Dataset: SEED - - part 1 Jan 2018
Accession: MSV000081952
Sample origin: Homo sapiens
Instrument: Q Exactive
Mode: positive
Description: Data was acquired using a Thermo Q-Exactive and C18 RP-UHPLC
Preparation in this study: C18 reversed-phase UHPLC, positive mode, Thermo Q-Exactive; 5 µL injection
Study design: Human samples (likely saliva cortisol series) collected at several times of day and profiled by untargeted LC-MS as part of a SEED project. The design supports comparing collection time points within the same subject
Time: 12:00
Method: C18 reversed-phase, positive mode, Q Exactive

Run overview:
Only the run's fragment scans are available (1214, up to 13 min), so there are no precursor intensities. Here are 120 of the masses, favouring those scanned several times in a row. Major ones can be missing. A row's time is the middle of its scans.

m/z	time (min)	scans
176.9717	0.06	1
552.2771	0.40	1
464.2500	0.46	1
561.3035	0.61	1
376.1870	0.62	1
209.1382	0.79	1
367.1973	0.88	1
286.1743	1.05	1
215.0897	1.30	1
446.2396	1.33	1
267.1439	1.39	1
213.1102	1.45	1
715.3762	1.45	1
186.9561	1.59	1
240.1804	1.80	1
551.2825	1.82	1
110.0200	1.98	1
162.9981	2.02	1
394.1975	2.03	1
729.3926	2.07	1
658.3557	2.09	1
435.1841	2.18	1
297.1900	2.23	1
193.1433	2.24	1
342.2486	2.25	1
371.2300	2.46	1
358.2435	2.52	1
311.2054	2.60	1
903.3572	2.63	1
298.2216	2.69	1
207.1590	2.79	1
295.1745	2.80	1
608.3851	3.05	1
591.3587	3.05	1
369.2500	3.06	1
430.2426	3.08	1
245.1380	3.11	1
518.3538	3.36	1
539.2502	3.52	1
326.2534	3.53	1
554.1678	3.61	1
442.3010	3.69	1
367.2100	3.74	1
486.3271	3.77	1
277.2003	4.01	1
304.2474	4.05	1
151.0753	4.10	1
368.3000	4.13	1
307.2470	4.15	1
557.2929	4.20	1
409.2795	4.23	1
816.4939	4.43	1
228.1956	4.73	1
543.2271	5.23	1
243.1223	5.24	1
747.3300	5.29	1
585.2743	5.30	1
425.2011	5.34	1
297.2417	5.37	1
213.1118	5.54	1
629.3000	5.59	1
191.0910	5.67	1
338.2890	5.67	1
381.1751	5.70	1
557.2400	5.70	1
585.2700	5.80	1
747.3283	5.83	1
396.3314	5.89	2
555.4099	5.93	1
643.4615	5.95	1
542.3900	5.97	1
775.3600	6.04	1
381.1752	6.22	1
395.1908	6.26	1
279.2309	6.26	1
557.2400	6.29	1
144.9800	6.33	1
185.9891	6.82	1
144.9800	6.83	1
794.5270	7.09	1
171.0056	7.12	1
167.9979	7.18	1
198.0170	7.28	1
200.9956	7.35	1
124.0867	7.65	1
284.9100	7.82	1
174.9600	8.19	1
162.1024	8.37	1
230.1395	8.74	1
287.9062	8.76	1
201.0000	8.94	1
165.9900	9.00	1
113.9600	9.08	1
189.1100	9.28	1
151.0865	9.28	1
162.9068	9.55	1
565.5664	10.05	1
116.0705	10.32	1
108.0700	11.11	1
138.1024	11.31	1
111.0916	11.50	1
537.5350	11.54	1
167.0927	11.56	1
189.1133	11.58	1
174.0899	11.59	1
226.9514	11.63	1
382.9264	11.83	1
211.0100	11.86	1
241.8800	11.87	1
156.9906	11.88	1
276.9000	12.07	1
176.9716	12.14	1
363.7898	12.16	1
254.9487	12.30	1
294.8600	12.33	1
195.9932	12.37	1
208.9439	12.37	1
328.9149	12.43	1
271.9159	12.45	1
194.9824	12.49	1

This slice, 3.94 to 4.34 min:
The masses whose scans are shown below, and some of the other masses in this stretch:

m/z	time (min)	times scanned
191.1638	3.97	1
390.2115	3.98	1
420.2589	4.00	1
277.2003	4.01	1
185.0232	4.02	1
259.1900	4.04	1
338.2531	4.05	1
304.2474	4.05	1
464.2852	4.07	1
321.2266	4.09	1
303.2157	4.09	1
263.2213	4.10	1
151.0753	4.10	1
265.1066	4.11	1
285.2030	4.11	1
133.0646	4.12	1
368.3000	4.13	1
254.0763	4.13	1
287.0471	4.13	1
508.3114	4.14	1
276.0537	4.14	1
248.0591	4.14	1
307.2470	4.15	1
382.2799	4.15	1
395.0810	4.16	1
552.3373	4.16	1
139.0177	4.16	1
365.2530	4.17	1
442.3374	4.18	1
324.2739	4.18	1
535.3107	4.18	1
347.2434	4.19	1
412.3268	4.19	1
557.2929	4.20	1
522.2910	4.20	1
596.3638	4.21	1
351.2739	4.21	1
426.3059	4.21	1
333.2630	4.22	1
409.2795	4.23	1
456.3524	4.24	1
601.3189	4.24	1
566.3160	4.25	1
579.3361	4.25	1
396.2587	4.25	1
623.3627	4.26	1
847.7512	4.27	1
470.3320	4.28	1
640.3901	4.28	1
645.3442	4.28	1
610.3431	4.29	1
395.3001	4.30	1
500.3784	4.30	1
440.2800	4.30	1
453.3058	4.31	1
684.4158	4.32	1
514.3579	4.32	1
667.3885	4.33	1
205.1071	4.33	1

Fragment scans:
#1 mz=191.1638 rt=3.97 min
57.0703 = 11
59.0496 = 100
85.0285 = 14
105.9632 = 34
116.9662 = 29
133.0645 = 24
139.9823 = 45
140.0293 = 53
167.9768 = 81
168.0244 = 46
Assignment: Ion C10H23O3+, likely [M+H]+ of C10H22O3; structure open. Some main peaks are unassigned, so the spectrum may be mixed.

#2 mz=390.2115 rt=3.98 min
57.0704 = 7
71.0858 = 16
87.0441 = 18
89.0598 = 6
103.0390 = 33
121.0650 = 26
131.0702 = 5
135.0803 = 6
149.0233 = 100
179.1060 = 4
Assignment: Ion C18H32NO8+, likely [M+NH4]+ of C18H28O8; structure open. (p = 0.83).
Candidates for C18H28O8 [M+NH4]+, with the chance of each: O=C(O)COCCOCCOCCOCCOCCOc1ccccc1 (48%); not listed (52%)
Peak assignments: 57.0704 = C4H9+; 71.0858 = C5H11+; 87.0441 = C4H7O2+; 89.0598 = C4H9O2+; 103.0390 = C4H7O3+; 121.0650 = C8H9O+; 131.0702 = C6H11O3+; 135.0803 = C9H11O+; 149.0233 = C8H5O3+; 179.1060 = C11H15O2+

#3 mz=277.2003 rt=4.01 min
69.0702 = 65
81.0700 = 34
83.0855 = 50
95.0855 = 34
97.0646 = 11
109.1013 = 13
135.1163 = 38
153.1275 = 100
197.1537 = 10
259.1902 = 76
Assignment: Ion C14H29O5+, likely [M+H]+ of C14H28O5; structure open. (p = 0.83).
Candidates for C14H28O5 [M+H]+, with the chance of each: O=C(CCCCCCCCCO)OCCOCCO (in silico) (9%); CCCCCCCC(O)CC(=O)OCCOCCO (in silico) (4%); not listed (87%)
Peak assignments: 69.0702 = C5H9+; 81.0700 = C6H9+; 83.0855 = C6H11+; 95.0855 = C7H11+; 97.0646 = C6H9O+; 109.1013 = C8H13+; 135.1163 = C10H15+; 197.1537 = C12H21O2+; 259.1902 = C14H27O4+ (H2O lost)

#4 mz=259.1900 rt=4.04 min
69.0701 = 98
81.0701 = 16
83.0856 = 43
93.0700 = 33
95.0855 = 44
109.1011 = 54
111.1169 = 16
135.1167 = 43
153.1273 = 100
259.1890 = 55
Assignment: Appears at about the same time as scan 3, and together they fit one molecule, C14H28O5, as [M+H]+ there and [M+H-H2O]+ here. The ion is then C14H27O4+.
Peak assignments: 69.0701 = C5H9+; 81.0701 = C6H9+; 83.0856 = C6H11+; 93.0700 = C7H9+; 95.0855 = C7H11+; 109.1011 = C8H13+; 111.1169 = C8H15+; 135.1167 = C10H15+; 153.1273 = C10H17O+; 259.1890 = precursor

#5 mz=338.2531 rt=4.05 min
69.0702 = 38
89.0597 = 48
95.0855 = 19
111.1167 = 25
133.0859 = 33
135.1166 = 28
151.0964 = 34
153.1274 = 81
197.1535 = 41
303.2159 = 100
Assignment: Ion C16H36NO6+, likely [M+NH4]+ of C16H32O6; structure open. (p = 1.00).
Peak assignments: 69.0702 = C5H9+; 89.0597 = C4H9O2+; 95.0855 = C7H11+; 111.1167 = C8H15+; 133.0859 = C6H13O3+; 135.1166 = C10H15+; 151.0964 = C6H15O4+; 153.1274 = C10H17O+; 303.2159 = C16H31O5+ (H2O + NH3 lost)

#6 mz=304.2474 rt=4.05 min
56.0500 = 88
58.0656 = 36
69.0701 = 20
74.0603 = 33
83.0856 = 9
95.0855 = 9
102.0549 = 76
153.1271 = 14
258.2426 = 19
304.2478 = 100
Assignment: Ion C16H34NO4+, likely [M+H]+ of C16H33NO4; structure open. (p = 0.81).
Peak assignments: 56.0500 = C3H6N+; 58.0656 = C3H8N+; 69.0701 = C5H9+; 74.0603 = C3H8NO+; 83.0856 = C6H11+; 95.0855 = C7H11+; 102.0549 = C4H8NO2+; 153.1271 = C10H17O+; 258.2426 = C15H32NO2+ (CH2O2 lost); 304.2478 = precursor

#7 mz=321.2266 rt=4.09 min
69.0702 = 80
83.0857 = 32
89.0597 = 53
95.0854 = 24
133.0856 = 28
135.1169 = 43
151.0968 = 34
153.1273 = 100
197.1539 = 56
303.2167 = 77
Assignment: Appears at about the same time as scan 5, and the two masses fit one molecule, C16H32O6, as [M+NH4]+ there and [M+H]+ here. That would make the ion C16H33O6+.
Peak assignments: 69.0702 = C5H9+; 83.0857 = C6H11+; 89.0597 = C4H9O2+; 95.0854 = C7H11+; 133.0856 = C6H13O3+; 135.1169 = C10H15+; 151.0968 = C6H15O4+; 153.1273 = C10H17O+; 303.2167 = C16H31O5+ (H2O lost)

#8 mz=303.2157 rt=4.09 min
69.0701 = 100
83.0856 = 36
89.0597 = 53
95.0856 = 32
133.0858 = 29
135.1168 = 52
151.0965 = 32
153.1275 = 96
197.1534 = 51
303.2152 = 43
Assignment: Comes out with scan 5, and together they fit one molecule, C16H32O6, as [M+NH4]+ there and [M+H-H2O]+ here. The ion is then C16H31O5+.
Peak assignments: 69.0701 = C5H9+; 83.0856 = C6H11+; 89.0597 = C4H9O2+; 95.0856 = C7H11+; 133.0858 = C6H13O3+; 135.1168 = C10H15+; 151.0965 = C6H15O4+; 153.1275 = C10H17O+; 197.1534 = C12H21O2+; 303.2152 = precursor

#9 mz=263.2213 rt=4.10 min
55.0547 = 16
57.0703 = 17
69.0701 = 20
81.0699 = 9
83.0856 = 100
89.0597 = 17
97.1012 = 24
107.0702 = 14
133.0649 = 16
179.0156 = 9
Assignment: Ion C14H31O4+, likely [M+H]+ of C14H30O4; structure open. (p = 0.93).
Candidates for C14H30O4 [M+H]+, with the chance of each: 1-[2-(2-hydroxyethoxy)ethoxy]decan-2-ol, CCCCCCCCC(O)COCCOCCO (8%); OCCCCCCCCCCOCCOCCO (in silico) (7%); not listed (85%)
Peak assignments: 55.0547 = C4H7+; 57.0703 = C4H9+; 69.0701 = C5H9+; 81.0699 = C6H9+; 83.0856 = C6H11+; 97.1012 = C7H13+; 107.0702 = C4H11O3+

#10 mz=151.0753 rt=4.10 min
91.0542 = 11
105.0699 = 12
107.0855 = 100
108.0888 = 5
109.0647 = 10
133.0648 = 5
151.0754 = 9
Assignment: Ion C9H11O2+, likely [M+H]+ of C9H10O2; structure open. (p = 0.99).
Candidates for C9H10O2 [M+H]+, with the chance of each: 3,4-Dimethylbenzoic acid, Cc1ccc(C(=O)O)cc1C (23%); Hydrocinnamic acid, O=C(O)CCc1ccccc1 (9%); 3,5-dimethylbenzoic acid, Cc1cc(C)cc(C(=O)O)c1 (8%); 2,3-dimethylbenzoic acid, Cc1cccc(C(=O)O)c1C (7%); 2,4-dimethylbenzoic acid, Cc1ccc(C(=O)O)c(C)c1 (5%); not listed (48%)
Peak assignments: 91.0542 = C7H7+ (C2H4O2 lost); 105.0699 = C8H9+ (CH2O2 lost); 107.0855 = C8H11+ (CO2 lost); 109.0647 = C7H9O+ (C2H2O lost); 133.0648 = C9H9O+ (H2O lost); 151.0754 = precursor

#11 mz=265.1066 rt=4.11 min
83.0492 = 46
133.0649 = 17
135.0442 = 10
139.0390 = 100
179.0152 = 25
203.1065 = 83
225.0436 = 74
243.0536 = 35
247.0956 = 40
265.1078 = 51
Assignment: The ion is C14H17O5+. (p = 0.98).
Candidates for C14H16O5 [M+H]+, with the chance of each: Infectopyrone, COc1cc(C(C)=CC(C)=CC(=O)O)oc(=O)c1C (14%); not listed (86%)
Peak assignments: 83.0492 = C5H7O+; 133.0649 = C9H9O+; 135.0442 = C8H7O2+; 139.0390 = C7H7O3+; 203.1065 = C13H15O2+ (CH2O3 lost); 247.0956 = C14H15O4+ (H2O lost); 265.1078 = precursor

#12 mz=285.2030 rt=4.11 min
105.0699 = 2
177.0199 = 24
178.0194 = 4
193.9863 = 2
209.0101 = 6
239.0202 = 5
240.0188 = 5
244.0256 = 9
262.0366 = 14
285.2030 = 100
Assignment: Elutes with scan 9, and the two masses fit one molecule, C14H30O4, as [M+H]+ there and [M+Na]+ here. So this ion is probably C14H30NaO4+.

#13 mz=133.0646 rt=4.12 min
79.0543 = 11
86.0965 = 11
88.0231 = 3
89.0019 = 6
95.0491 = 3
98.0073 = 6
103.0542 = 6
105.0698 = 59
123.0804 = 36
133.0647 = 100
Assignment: Elutes with scan 10, and together they fit one molecule, C9H10O2, as [M+H]+ there and [M+H-H2O]+ here. Without that clue: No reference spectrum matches. No confident formula. Mass differences fit CO to 105.0698, CH2O to 103.0542. Small ions: 105.0698 C8H9+, 103.0542 C8H7+, 86.0965 C5H12N+, 79.0543 C6H7+. Commonly read as 86.0965 (leucine or isoleucine immonium), though other structures fit.

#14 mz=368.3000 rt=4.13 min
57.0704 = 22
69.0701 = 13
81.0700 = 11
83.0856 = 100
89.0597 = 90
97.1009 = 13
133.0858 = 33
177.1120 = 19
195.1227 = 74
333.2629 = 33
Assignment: Ion C18H42NO6+, likely [M+NH4]+ of C18H38O6; structure open. (p = 0.99).
Candidates for C18H38O6 [M+NH4]+, with the chance of each: OCCCCCCCCCCOCCOCCOCCOCCO (in silico) (8%); 1-[2-[2-[2-(2-hydroxyethoxy)ethoxy]ethoxy]ethoxy]decan-2-ol, CCCCCCCCC(O)COCCOCCOCCOCCO (3%); not listed (89%)
Peak assignments: 57.0704 = C4H9+; 69.0701 = C5H9+; 81.0700 = C6H9+; 83.0856 = C6H11+; 89.0597 = C4H9O2+; 97.1009 = C7H13+; 133.0858 = C6H13O3+; 177.1120 = C8H17O4+; 195.1227 = C8H19O5+; 333.2629 = C18H37O5+ (H2O + NH3 lost)

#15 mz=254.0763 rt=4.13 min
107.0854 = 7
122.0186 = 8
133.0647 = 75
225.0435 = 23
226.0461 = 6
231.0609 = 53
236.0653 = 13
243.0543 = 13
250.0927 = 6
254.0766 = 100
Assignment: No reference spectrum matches. No confident formula. Mass differences fit H2O to 236.0653.

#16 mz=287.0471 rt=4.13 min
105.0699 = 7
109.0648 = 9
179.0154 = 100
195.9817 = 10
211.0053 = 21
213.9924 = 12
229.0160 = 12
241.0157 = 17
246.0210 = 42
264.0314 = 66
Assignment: Probably not a sample metabolite as such: iron adduct ion, FeC13H15N2O2+. (p = 0.63)

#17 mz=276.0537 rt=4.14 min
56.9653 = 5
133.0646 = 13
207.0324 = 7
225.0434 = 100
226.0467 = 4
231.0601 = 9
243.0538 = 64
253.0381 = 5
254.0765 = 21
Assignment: Likely siloxane background ion. (p = 0.95)

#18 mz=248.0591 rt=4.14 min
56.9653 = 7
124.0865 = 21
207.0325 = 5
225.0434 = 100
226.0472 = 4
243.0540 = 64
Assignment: Likely siloxane background ion. (p = 0.95)

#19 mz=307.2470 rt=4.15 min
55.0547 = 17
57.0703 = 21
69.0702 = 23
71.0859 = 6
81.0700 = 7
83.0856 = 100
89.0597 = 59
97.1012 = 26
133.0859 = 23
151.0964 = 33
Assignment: Ion C16H35O5+, likely [M+H]+ of C16H34O5; structure open. (p = 0.92).
Candidates for C16H34O5 [M+H]+, with the chance of each: 10-[2-[2-(2-hydroxyethoxy)ethoxy]ethoxy]decan-1-ol, OCCCCCCCCCCOCCOCCOCCO (in silico) (13%); not listed (87%)
Peak assignments: 55.0547 = C4H7+; 57.0703 = C4H9+; 69.0702 = C5H9+; 71.0859 = C5H11+; 81.0700 = C6H9+; 83.0856 = C6H11+; 89.0597 = C4H9O2+; 97.1012 = C7H13+; 133.0859 = C6H13O3+; 151.0964 = C6H15O4+

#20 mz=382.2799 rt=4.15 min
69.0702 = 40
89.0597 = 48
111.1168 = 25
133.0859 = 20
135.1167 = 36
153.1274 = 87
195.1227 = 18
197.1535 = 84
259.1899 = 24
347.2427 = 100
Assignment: Ion C18H40NO7+, likely [M+NH4]+ of C18H36O7; structure open. (p = 0.98).
Candidates for C18H36O7 [M+NH4]+, with the chance of each: O=C(CCCCCCCCCO)OCCOCCOCCOCCO (28%); not listed (72%)
Peak assignments: 69.0702 = C5H9+; 89.0597 = C4H9O2+; 111.1168 = C8H15+; 133.0859 = C6H13O3+; 135.1167 = C10H15+; 153.1274 = C10H17O+; 195.1227 = C8H19O5+; 197.1535 = C12H21O2+; 347.2427 = C18H35O6+ (H2O + NH3 lost)

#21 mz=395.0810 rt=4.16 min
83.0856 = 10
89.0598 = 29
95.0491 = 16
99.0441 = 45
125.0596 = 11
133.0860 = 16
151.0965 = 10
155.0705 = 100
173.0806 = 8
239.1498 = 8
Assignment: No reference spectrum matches. Tentative formulas, best first: C14H19O13+ 0.81; C19H15N4O4S+ 0.13. If right, neutral C14H18O13, [M+H]+. Under C14H19O13+: fragment formulas: 173.0806 C8H13O4+, 155.0705 C8H11O3+, 151.0965 C6H15O4+, 133.0860 C6H13O3+, 125.0596 C7H9O2+, 99.0441 C5H7O2+, 95.0491 C6H7O+, 89.0598 C4H9O2+, 83.0856 C6H11+.

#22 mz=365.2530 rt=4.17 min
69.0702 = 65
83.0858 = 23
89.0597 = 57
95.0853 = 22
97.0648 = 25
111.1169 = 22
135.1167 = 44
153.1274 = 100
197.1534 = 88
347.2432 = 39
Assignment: Appears at about the same time as scan 20, and together they fit one molecule, C18H36O7, as [M+NH4]+ there and [M+H]+ here. Tentatively O=C(CCCCCCCCCO)OCCOCCOCCOCCO or a related isomer (C18H36O7, [M+H]+). (p = 0.50). Class: Fatty Acyls.
Candidates for C18H36O7 [M+H]+, with the chance of each: O=C(CCCCCCCCCO)OCCOCCOCCOCCO (32%); not listed (68%)
Peak assignments: 69.0702 = C5H9+; 83.0858 = C6H11+; 89.0597 = C4H9O2+; 95.0853 = C7H11+; 97.0648 = C6H9O+; 111.1169 = C8H15+; 135.1167 = C10H15+; 153.1274 = C10H17O+; 197.1534 = C12H21O2+; 347.2432 = C18H35O6+ (H2O lost)

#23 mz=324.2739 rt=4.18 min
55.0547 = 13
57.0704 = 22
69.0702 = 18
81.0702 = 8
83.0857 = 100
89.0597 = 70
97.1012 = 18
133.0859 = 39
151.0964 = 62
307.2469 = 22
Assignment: Elutes with scan 19, and together they fit one molecule, C16H34O5, as [M+H]+ there and [M+NH4]+ here. The ion is then C16H38NO5+.
Candidates for C16H34O5 [M+NH4]+, with the chance of each: 10-[2-[2-(2-hydroxyethoxy)ethoxy]ethoxy]decan-1-ol, OCCCCCCCCCCOCCOCCOCCO (in silico) (15%); 1-[2-[2-(2-hydroxyethoxy)ethoxy]ethoxy]decan-2-ol, CCCCCCCCC(O)COCCOCCOCCO (5%); not listed (80%)
Peak assignments: 55.0547 = C4H7+; 57.0704 = C4H9+; 69.0702 = C5H9+; 81.0702 = C6H9+; 83.0857 = C6H11+; 89.0597 = C4H9O2+; 97.1012 = C7H13+; 133.0859 = C6H13O3+; 151.0964 = C6H15O4+; 307.2469 = C16H35O5+ (NH3 lost)

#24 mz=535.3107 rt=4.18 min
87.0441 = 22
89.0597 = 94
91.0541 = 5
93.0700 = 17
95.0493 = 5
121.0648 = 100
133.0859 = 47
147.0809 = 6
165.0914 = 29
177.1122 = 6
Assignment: Likely OCCOCCOCCOCCOCCOCCOCCOCCOCCOCCOc1ccccc1 (C26H46O11, [M+H]+). (p = 0.71).
Candidates for C26H46O11 [M+H]+, with the chance of each: OCCOCCOCCOCCOCCOCCOCCOCCOCCOCCOc1ccccc1 (71%); not listed (29%)
Peak assignments: 87.0441 = C4H7O2+; 89.0597 = C4H9O2+ (*CCOCCO); 91.0541 = C7H7+; 93.0700 = C7H9+; 95.0493 = C6H7O+ (*Oc1ccccc1); 121.0648 = C8H9O+ (*CCOc1ccccc1); 133.0859 = C6H13O3+ (*CCOCCOCCO); 147.0809 = C10H11O+; 165.0914 = C10H13O2+ (*CCOCCOc1ccccc1); 177.1122 = C8H17O4+ (*CCOCCOCCOCCO)

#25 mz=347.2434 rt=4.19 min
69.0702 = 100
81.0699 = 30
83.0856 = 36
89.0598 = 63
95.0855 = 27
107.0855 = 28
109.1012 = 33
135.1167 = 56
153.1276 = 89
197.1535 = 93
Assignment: Elutes with scan 22, and the two masses fit one molecule, C18H36O7, as [M+H]+ there and [M+H-H2O]+ here. The ion is then C18H35O6+.
Candidates for C18H34O6 [M+H]+, with the chance of each: Phloionic acid, O=C(O)CCCCCCCC(O)C(O)CCCCCCCC(=O)O (26%); not listed (74%)
Peak assignments: 69.0702 = C5H9+; 81.0699 = C6H9+; 83.0856 = C6H11+; 89.0598 = C4H9O2+; 95.0855 = C7H11+; 107.0855 = C8H11+; 109.1012 = C8H13+; 135.1167 = C10H15+; 153.1276 = C10H17O+; 197.1535 = C12H21O2+

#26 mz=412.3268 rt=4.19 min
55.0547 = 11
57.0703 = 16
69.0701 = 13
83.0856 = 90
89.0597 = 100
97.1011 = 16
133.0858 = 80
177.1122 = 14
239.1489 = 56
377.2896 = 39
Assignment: Ion C20H46NO7+, likely [M+NH4]+ of C20H42O7; structure open. (p = 0.99).
Candidates for C20H42O7 [M+NH4]+, with the chance of each: OCCCCCCCCCCOCCOCCOCCOCCOCCO (in silico) (9%); CCCCCCCCC(O)COCCOCCOCCOCCOCCO (7%); not listed (84%)
Peak assignments: 55.0547 = C4H7+; 57.0703 = C4H9+; 69.0701 = C5H9+; 83.0856 = C6H11+; 89.0597 = C4H9O2+; 97.1011 = C7H13+; 133.0858 = C6H13O3+; 177.1122 = C8H17O4+; 239.1489 = C10H23O6+; 377.2896 = C20H41O6+ (H2O + NH3 lost)

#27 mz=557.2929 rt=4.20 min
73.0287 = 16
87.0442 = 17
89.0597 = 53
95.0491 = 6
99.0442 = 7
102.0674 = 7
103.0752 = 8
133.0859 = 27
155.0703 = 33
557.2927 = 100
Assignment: Comes out with scan 24, and the two masses fit one molecule, C26H46O11, as [M+H]+ there and [M+Na]+ here. Tentatively OCCOCCOCCOCCOCCOCCOCCOCCOCCOCCOc1ccccc1 (C26H46O11, [M+Na]+). Another ion of the same compound would help confirm this. (p = 0.70).
Peak assignments: 73.0287 = C3H5O2+; 87.0442 = C4H7O2+; 89.0597 = C4H9O2+; 95.0491 = C6H7O+; 99.0442 = C5H7O2+; 103.0752 = C5H11O2+; 133.0859 = C6H13O3+; 155.0703 = C8H11O3+; 557.2927 = precursor

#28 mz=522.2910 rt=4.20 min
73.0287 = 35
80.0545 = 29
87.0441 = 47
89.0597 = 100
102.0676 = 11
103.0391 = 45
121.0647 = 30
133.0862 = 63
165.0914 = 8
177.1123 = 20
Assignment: Tentative composition C24H44NO11+. (p = 0.60).
Peak assignments: 73.0287 = C3H5O2+; 87.0441 = C4H7O2+; 89.0597 = C4H9O2+; 103.0391 = C4H7O3+; 121.0647 = C8H9O+; 133.0862 = C6H13O3+; 165.0914 = C10H13O2+; 177.1123 = C8H17O4+

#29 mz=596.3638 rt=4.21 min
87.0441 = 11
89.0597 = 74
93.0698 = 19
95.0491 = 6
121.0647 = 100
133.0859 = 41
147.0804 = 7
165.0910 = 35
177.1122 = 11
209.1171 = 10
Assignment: Likely OCCOCCOCCOCCOCCOCCOCCOCCOCCOCCOCCOc1ccccc1 (C28H50O12, [M+NH4]+). (p = 0.77).
Candidates for C28H50O12 [M+NH4]+, with the chance of each: OCCOCCOCCOCCOCCOCCOCCOCCOCCOCCOCCOc1ccccc1 (77%); not listed (23%)
Peak assignments: 87.0441 = C4H7O2+; 89.0597 = C4H9O2+ (*CCOCCO); 93.0698 = C7H9+; 95.0491 = C6H7O+ (*Oc1ccccc1); 121.0647 = C8H9O+ (*CCOc1ccccc1); 133.0859 = C6H13O3+ (*CCOCCOCCO); 147.0804 = C10H11O+; 165.0910 = C10H13O2+ (*CCOCCOc1ccccc1); 177.1122 = C8H17O4+ (*CCOCCOCCOCCO); 209.1171 = C12H17O3+ (*CCOCCOCCOc1ccccc1)

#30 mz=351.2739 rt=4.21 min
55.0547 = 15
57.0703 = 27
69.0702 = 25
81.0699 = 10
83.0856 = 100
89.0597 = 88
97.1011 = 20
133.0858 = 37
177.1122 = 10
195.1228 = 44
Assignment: Ion C18H39O6+, likely [M+H]+ of C18H38O6; structure open. (p = 0.99).
Candidates for C18H38O6 [M+H]+, with the chance of each: OCCCCCCCCCCOCCOCCOCCOCCO (in silico) (16%); 1-[2-[2-[2-(2-hydroxyethoxy)ethoxy]ethoxy]ethoxy]decan-2-ol, CCCCCCCCC(O)COCCOCCOCCOCCO (3%); not listed (81%)
Peak assignments: 55.0547 = C4H7+; 57.0703 = C4H9+; 69.0702 = C5H9+; 81.0699 = C6H9+; 83.0856 = C6H11+; 89.0597 = C4H9O2+; 97.1011 = C7H13+; 133.0858 = C6H13O3+; 177.1122 = C8H17O4+; 195.1228 = C8H19O5+

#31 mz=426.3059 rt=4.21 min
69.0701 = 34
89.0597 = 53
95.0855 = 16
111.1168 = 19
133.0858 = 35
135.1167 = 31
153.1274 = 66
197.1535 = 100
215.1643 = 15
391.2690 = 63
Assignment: Ion C20H44NO8+, likely [M+NH4]+ of C20H40O8; structure open. (p = 0.97).
Candidates for C20H40O8 [M+NH4]+, with the chance of each: O=C(CCCCCCCCCO)OCCOCCOCCOCCOCCO (in silico) (11%); not listed (89%)
Peak assignments: 69.0701 = C5H9+; 89.0597 = C4H9O2+; 95.0855 = C7H11+; 111.1168 = C8H15+; 133.0858 = C6H13O3+; 135.1167 = C10H15+; 153.1274 = C10H17O+; 197.1535 = C12H21O2+; 215.1643 = C12H23O3+; 391.2690 = C20H39O7+ (H2O + NH3 lost)

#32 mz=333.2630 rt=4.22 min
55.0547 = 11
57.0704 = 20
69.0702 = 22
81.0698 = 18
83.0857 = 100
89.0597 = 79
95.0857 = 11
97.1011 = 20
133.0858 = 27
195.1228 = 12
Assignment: Elutes with scan 30, and together they fit one molecule, C18H38O6, as [M+H]+ there and [M+H-H2O]+ here. That would make the ion C18H37O5+.
Candidates for C18H36O5 [M+H]+, with the chance of each: C=CCCCCCCCCOCCOCCOCCOCCO (in silico) (10%); not listed (90%)
Peak assignments: 55.0547 = C4H7+; 57.0704 = C4H9+; 69.0702 = C5H9+; 81.0698 = C6H9+; 83.0857 = C6H11+; 95.0857 = C7H11+; 97.1011 = C7H13+; 195.1228 = C8H19O5+

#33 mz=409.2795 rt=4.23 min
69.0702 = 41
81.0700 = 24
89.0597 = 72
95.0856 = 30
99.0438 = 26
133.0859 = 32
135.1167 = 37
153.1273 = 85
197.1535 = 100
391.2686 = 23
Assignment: Elutes with scan 31, and together they fit one molecule, C20H40O8, as [M+NH4]+ there and [M+H]+ here. Tentatively CCCCCCCC(=O)OCCOCCOCCOCCOCCOCCO or a related isomer (C20H40O8, [M+H]+). (p = 0.50).
Peak assignments: 69.0702 = C5H9+; 81.0700 = C6H9+; 89.0597 = C4H9O2+; 95.0856 = C7H11+; 99.0438 = C5H7O2+; 133.0859 = C6H13O3+; 135.1167 = C10H15+; 153.1273 = C10H17O+; 197.1535 = C12H21O2+; 391.2686 = C20H39O7+ (H2O lost)

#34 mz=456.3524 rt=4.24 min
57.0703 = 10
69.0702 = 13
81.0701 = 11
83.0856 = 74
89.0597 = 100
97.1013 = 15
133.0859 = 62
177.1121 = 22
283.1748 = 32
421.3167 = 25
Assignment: Ion C22H50NO8+, likely [M+NH4]+ of C22H46O8; structure open. (p = 1.00).
Peak assignments: 57.0703 = C4H9+; 69.0702 = C5H9+; 81.0701 = C6H9+; 83.0856 = C6H11+; 89.0597 = C4H9O2+; 97.1013 = C7H13+; 133.0859 = C6H13O3+; 177.1121 = C8H17O4+; 283.1748 = C12H27O7+; 421.3167 = C22H45O7+ (H2O + NH3 lost)

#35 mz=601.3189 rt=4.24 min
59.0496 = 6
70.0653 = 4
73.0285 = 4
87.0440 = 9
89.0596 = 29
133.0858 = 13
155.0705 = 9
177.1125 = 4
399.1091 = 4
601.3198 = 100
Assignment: Comes out with scan 29, and together they fit one molecule, C28H50O12, as [M+NH4]+ there and [M+Na]+ here. Going by this scan only: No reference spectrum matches. No confident formula. Small ions: 155.0705 C8H11O3+, 133.0858 C6H13O3+, 89.0596 C4H9O2+, 87.0440 C4H7O2+, 73.0285 C3H5O2+, 70.0653 C4H8N+, 59.0496 C3H7O+. Commonly read as 133.0858 (polyethylene glycol unit), 89.0596 (polyethylene glycol unit), though other structures fit.

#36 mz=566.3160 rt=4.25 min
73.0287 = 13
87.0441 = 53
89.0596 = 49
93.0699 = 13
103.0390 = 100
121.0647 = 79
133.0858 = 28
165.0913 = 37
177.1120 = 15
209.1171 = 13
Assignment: Tentatively O=C(O)COCCOCCOCCOCCOCCOCCOCCOCCOCCOc1ccccc1 (C26H44O12, [M+NH4]+). (p = 0.54).
Candidates for C26H44O12 [M+NH4]+, with the chance of each: O=C(O)COCCOCCOCCOCCOCCOCCOCCOCCOCCOc1ccccc1 (54%); not listed (46%)
Peak assignments: 73.0287 = C3H5O2+; 87.0441 = C4H7O2+; 89.0596 = C4H9O2+; 93.0699 = C7H9+; 103.0390 = C4H7O3+; 121.0647 = C8H9O+; 133.0858 = C6H13O3+; 165.0913 = C10H13O2+; 177.1120 = C8H17O4+; 209.1171 = C12H17O3+

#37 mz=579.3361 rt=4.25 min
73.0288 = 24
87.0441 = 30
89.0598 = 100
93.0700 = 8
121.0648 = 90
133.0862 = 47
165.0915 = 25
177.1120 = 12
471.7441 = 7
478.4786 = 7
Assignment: Comes out with scan 29, and the two masses fit one molecule, C28H50O12, as [M+NH4]+ there and [M+H]+ here. Tentatively OCCOCCOCCOCCOCCOCCOCCOCCOCCOCCOCCOc1ccccc1 (C28H50O12, [M+H]+). (p = 0.66).
Candidates for C28H50O12 [M+H]+, with the chance of each: OCCOCCOCCOCCOCCOCCOCCOCCOCCOCCOCCOc1ccccc1 (66%); not listed (34%)
Peak assignments: 73.0288 = C3H5O2+; 87.0441 = C4H7O2+; 89.0598 = C4H9O2+; 93.0700 = C7H9+; 121.0648 = C8H9O+; 133.0862 = C6H13O3+; 165.0915 = C10H13O2+; 177.1120 = C8H17O4+

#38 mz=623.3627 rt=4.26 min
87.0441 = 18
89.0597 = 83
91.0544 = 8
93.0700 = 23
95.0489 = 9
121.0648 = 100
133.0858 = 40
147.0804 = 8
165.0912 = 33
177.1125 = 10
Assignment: Likely OCCOCCOCCOCCOCCOCCOCCOCCOCCOCCOCCOCCOc1ccccc1 (C30H54O13, [M+H]+). (p = 0.71). Class: Phenol ethers.
Candidates for C30H54O13 [M+H]+, with the chance of each: OCCOCCOCCOCCOCCOCCOCCOCCOCCOCCOCCOCCOc1ccccc1 (71%); not listed (29%)
Peak assignments: 87.0441 = C4H7O2+; 89.0597 = C4H9O2+ (*CCOCCO); 91.0544 = C7H7+; 93.0700 = C7H9+; 95.0489 = C6H7O+ (*Oc1ccccc1); 121.0648 = C8H9O+ (*CCOc1ccccc1); 133.0858 = C6H13O3+ (*CCOCCOCCO); 147.0804 = C10H11O+; 165.0912 = C10H13O2+ (*CCOCCOc1ccccc1); 177.1125 = C8H17O4+ (*CCOCCOCCOCCO)

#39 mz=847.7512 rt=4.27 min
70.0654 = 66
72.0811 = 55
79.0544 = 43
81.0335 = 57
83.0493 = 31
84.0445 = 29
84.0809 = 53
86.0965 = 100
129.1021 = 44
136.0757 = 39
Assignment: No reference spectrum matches. No confident formula. Small ions: 136.0757 C8H10NO+, 129.1021 C6H13N2O+, 86.0965 C5H12N+, 84.0809 C5H10N+, 84.0445 C4H6NO+, 83.0493 C5H7O+, 81.0335 C5H5O+, 79.0544 C6H7+, 72.0811 C4H10N+, 70.0654 C4H8N+. Commonly read as 136.0757 (tyrosine immonium), 86.0965 (leucine or isoleucine immonium), 84.0809 (lysine or pipecolate immonium), though other structures fit.

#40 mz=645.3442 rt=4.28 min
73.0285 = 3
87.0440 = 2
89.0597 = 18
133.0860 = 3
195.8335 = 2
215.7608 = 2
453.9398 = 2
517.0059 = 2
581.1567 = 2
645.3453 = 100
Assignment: Comes out with scan 38, and together they fit one molecule, C30H54O13, as [M+H]+ there and [M+Na]+ here. Tentatively OCCOCCOCCOCCOCCOCCOCCOCCOCCOCCOCCOCCOc1ccccc1 (C30H54O13, [M+Na]+). Another ion of the same compound would help confirm this. (p = 0.66).
Peak assignments: 73.0285 = C3H5O2+; 87.0440 = C4H7O2+; 89.0597 = C4H9O2+; 133.0860 = C6H13O3+; 645.3453 = precursor

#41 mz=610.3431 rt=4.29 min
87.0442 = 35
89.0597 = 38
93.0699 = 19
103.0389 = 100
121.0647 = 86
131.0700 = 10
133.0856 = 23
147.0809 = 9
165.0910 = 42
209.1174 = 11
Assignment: Likely O=C(O)COCCOCCOCCOCCOCCOCCOCCOCCOCCOCCOc1ccccc1 (C28H48O13, [M+NH4]+). (p = 0.71).
Candidates for C28H48O13 [M+NH4]+, with the chance of each: O=C(O)COCCOCCOCCOCCOCCOCCOCCOCCOCCOCCOc1ccccc1 (71%); not listed (29%)
Peak assignments: 87.0442 = C4H7O2+; 89.0597 = C4H9O2+; 93.0699 = C7H9+; 103.0389 = C4H7O3+ (*CCOCC(=O)O); 121.0647 = C8H9O+ (*CCOc1ccccc1); 131.0700 = C6H11O3+; 133.0856 = C6H13O3+; 147.0809 = C10H11O+; 165.0910 = C10H13O2+ (*CCOCCOc1ccccc1); 209.1174 = C12H17O3+ (*CCOCCOCCOc1ccccc1)

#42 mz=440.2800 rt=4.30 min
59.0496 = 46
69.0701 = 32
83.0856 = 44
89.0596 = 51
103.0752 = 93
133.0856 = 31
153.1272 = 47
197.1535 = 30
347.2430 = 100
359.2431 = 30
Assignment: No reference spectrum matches. No confident formula. Small ions: 153.1272 C10H17O+, 103.0752 C5H11O2+, 89.0596 C4H9O2+, 83.0856 C6H11+, 69.0701 C5H9+, 59.0496 C3H7O+. Commonly read as 89.0596 (polyethylene glycol unit), though other structures fit.

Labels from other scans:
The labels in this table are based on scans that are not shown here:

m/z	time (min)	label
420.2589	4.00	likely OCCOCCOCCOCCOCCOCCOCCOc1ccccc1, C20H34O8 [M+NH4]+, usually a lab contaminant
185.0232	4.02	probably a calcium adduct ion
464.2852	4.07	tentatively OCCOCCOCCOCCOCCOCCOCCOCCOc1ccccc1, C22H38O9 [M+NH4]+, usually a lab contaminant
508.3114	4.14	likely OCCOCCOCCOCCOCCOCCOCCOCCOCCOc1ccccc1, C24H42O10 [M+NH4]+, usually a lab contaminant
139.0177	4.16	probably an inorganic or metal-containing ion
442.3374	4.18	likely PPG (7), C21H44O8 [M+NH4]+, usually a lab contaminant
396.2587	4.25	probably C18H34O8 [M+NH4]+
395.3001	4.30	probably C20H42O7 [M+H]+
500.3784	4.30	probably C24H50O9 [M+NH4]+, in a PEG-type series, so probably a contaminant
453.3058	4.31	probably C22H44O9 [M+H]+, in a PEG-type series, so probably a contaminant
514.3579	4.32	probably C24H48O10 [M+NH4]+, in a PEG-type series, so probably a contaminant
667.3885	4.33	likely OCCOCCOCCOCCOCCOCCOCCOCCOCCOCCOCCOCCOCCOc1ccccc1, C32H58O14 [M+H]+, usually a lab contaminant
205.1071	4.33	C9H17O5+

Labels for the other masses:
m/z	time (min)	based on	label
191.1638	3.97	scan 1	probably C10H22O3 [M+H]+ (the spectrum may be mixed)
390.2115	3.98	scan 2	probably C18H28O8 [M+NH4]+
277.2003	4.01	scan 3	probably C14H28O5 [M+H]+, in a PEG-type series, so probably a contaminant
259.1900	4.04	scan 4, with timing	probably [M+H-H2O]+ of the molecule that gives 277.2003 (C14H28O5), in a PEG-type series, so probably a contaminant
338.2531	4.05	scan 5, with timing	probably [M+NH4]+ of the molecule that gives 321.2266 (C16H32O6), in a PEG-type series, so probably a contaminant
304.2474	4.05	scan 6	probably C16H33NO4 [M+H]+
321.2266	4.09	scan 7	probably C16H32O6 [M+H]+, in a PEG-type series, so probably a contaminant
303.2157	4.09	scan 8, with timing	probably [M+H-H2O]+ of the molecule that gives 321.2266 (C16H32O6), in a PEG-type series, so probably a contaminant
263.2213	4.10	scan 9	probably C14H30O4 [M+H]+
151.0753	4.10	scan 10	probably C9H10O2 [M+H]+
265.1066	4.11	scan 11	C14H17O5+
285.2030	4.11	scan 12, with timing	probably [M+Na]+ of the molecule that gives 263.2213 (C14H30O4)
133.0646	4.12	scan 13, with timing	probably [M+H-H2O]+ of the molecule that gives 151.0753 (C9H10O2)
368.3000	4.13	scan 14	probably C18H38O6 [M+NH4]+, in a PEG-type series, so probably a contaminant
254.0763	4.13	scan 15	unlabelled
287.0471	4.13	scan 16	probably an iron adduct ion
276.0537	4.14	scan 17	probably a siloxane background ion
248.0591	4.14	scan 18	probably a siloxane background ion
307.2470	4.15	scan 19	probably C16H34O5 [M+H]+
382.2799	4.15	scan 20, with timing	probably [M+NH4]+ of the molecule that gives 365.2530 (tentatively O=C(CCCCCCCCCO)OCCOCCOCCOCCO or an isomer), usually a lab contaminant
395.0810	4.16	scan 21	unlabelled
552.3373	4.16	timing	probably [M+NH4]+ of the molecule that gives 535.3107 (likely OCCOCCOCCOCCOCCOCCOCCOCCOCCOCCOc1ccccc1), usually a lab contaminant
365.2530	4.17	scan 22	tentatively O=C(CCCCCCCCCO)OCCOCCOCCOCCO or an isomer, C18H36O7 [M+H]+, usually a lab contaminant
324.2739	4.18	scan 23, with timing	probably [M+NH4]+ of the molecule that gives 307.2470 (C16H34O5)
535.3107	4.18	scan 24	likely OCCOCCOCCOCCOCCOCCOCCOCCOCCOCCOc1ccccc1, C26H46O11 [M+H]+, usually a lab contaminant
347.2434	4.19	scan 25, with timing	probably [M+H-H2O]+ of the molecule that gives 365.2530 (tentatively O=C(CCCCCCCCCO)OCCOCCOCCOCCO or an isomer), usually a lab contaminant
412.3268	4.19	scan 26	probably C20H42O7 [M+NH4]+, in a PEG-type series, so probably a contaminant
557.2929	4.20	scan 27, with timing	probably [M+Na]+ of the molecule that gives 535.3107 (likely OCCOCCOCCOCCOCCOCCOCCOCCOCCOCCOc1ccccc1), usually a lab contaminant
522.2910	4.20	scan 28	tentatively C24H44NO11+, in a PEG-type series, so probably a contaminant
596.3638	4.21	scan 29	likely OCCOCCOCCOCCOCCOCCOCCOCCOCCOCCOCCOc1ccccc1, C28H50O12 [M+NH4]+, usually a lab contaminant
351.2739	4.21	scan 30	probably C18H38O6 [M+H]+
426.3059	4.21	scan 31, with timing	probably [M+NH4]+ of the molecule that gives 409.2795 (tentatively CCCCCCCC(=O)OCCOCCOCCOCCOCCOCCO or an isomer), usually a lab contaminant
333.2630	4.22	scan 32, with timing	probably [M+H-H2O]+ of the molecule that gives 351.2739 (C18H38O6)
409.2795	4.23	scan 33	tentatively CCCCCCCC(=O)OCCOCCOCCOCCOCCOCCO or an isomer, C20H40O8 [M+H]+, usually a lab contaminant
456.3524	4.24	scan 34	probably C22H46O8 [M+NH4]+, in a PEG-type series, so probably a contaminant
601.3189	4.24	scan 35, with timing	probably [M+Na]+ of the molecule that gives 596.3638 (likely OCCOCCOCCOCCOCCOCCOCCOCCOCCOCCOCCOc1ccccc1), usually a lab contaminant
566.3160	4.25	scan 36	tentatively O=C(O)COCCOCCOCCOCCOCCOCCOCCOCCOCCOc1ccccc1, C26H44O12 [M+NH4]+, usually a lab contaminant
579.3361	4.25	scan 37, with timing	probably [M+H]+ of the molecule that gives 596.3638 (likely OCCOCCOCCOCCOCCOCCOCCOCCOCCOCCOCCOc1ccccc1), usually a lab contaminant
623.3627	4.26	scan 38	likely OCCOCCOCCOCCOCCOCCOCCOCCOCCOCCOCCOCCOc1ccccc1, C30H54O13 [M+H]+, usually a lab contaminant
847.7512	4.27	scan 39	unlabelled
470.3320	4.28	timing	probably [M+NH4]+ of the molecule that gives 453.3058 (C22H44O9), in a PEG-type series, so probably a contaminant
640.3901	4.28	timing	probably [M+NH4]+ of the molecule that gives 623.3627 (C30H54O13), usually a lab contaminant
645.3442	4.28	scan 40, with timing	probably [M+Na]+ of the molecule that gives 623.3627 (C30H54O13), usually a lab contaminant
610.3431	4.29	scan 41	likely O=C(O)COCCOCCOCCOCCOCCOCCOCCOCCOCCOCCOc1ccccc1, C28H48O13 [M+NH4]+, usually a lab contaminant
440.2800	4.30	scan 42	unlabelled
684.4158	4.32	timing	probably [M+NH4]+ of the molecule that gives 667.3885 (C32H58O14), usually a lab contaminant

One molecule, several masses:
- At 4.01 min, 2 masses probably come from one molecule, C14H28O5, in a PEG-type series, so probably a contaminant: 277.2003 [M+H]+ and 259.1900 [M+H-H2O]+.
- At 4.09 min, 3 masses probably come from one molecule, C16H32O6, in a PEG-type series, so probably a contaminant: 321.2266 [M+H]+, 338.2531 [M+NH4]+ and 303.2157 [M+H-H2O]+.
- At 4.10 min, 2 masses probably come from one molecule, C14H30O4: 263.2213 [M+H]+ and 285.2030 [M+Na]+.
- At 4.10 min, 2 masses probably come from one molecule, C9H10O2: 151.0753 [M+H]+ and 133.0646 [M+H-H2O]+.
- At 4.15 min, 2 masses probably come from one molecule, C16H34O5: 307.2470 [M+H]+ and 324.2739 [M+NH4]+.
- At 4.17 min, 3 masses probably come from one molecule, tentatively O=C(CCCCCCCCCO)OCCOCCOCCOCCO or an isomer (C18H36O7), usually a lab contaminant: 365.2530 [M+H]+, 382.2799 [M+NH4]+ and 347.2434 [M+H-H2O]+.
- At 4.18 min, 3 masses probably come from one molecule, likely OCCOCCOCCOCCOCCOCCOCCOCCOCCOCCOc1ccccc1 (C26H46O11), usually a lab contaminant: 535.3107 [M+H]+, 557.2929 [M+Na]+ and 552.3373 [M+NH4]+.
- At 4.21 min, 3 masses probably come from one molecule, likely OCCOCCOCCOCCOCCOCCOCCOCCOCCOCCOCCOc1ccccc1 (C28H50O12), usually a lab contaminant: 596.3638 [M+NH4]+, 579.3361 [M+H]+ and 601.3189 [M+Na]+.
- At 4.21 min, 2 masses probably come from one molecule, C18H38O6: 351.2739 [M+H]+ and 333.2630 [M+H-H2O]+.
- At 4.23 min, 2 masses probably come from one molecule, tentatively CCCCCCCC(=O)OCCOCCOCCOCCOCCOCCO or an isomer (C20H40O8), usually a lab contaminant: 409.2795 [M+H]+ and 426.3059 [M+NH4]+.
- At 4.26 min, 3 masses probably come from one molecule, likely OCCOCCOCCOCCOCCOCCOCCOCCOCCOCCOCCOCCOc1ccccc1 (C30H54O13), usually a lab contaminant: 623.3627 [M+H]+, 645.3442 [M+Na]+ and 640.3901 [M+NH4]+.
- At 4.31 min, 2 masses probably come from one molecule, C22H44O9, in a PEG-type series, so probably a contaminant: 453.3058 [M+H]+ and 470.3320 [M+NH4]+.
- At 4.33 min, 2 masses probably come from one molecule, likely OCCOCCOCCOCCOCCOCCOCCOCCOCCOCCOCCOCCOCCOc1ccccc1 (C32H58O14), usually a lab contaminant: 667.3885 [M+H]+ and 684.4158 [M+NH4]+.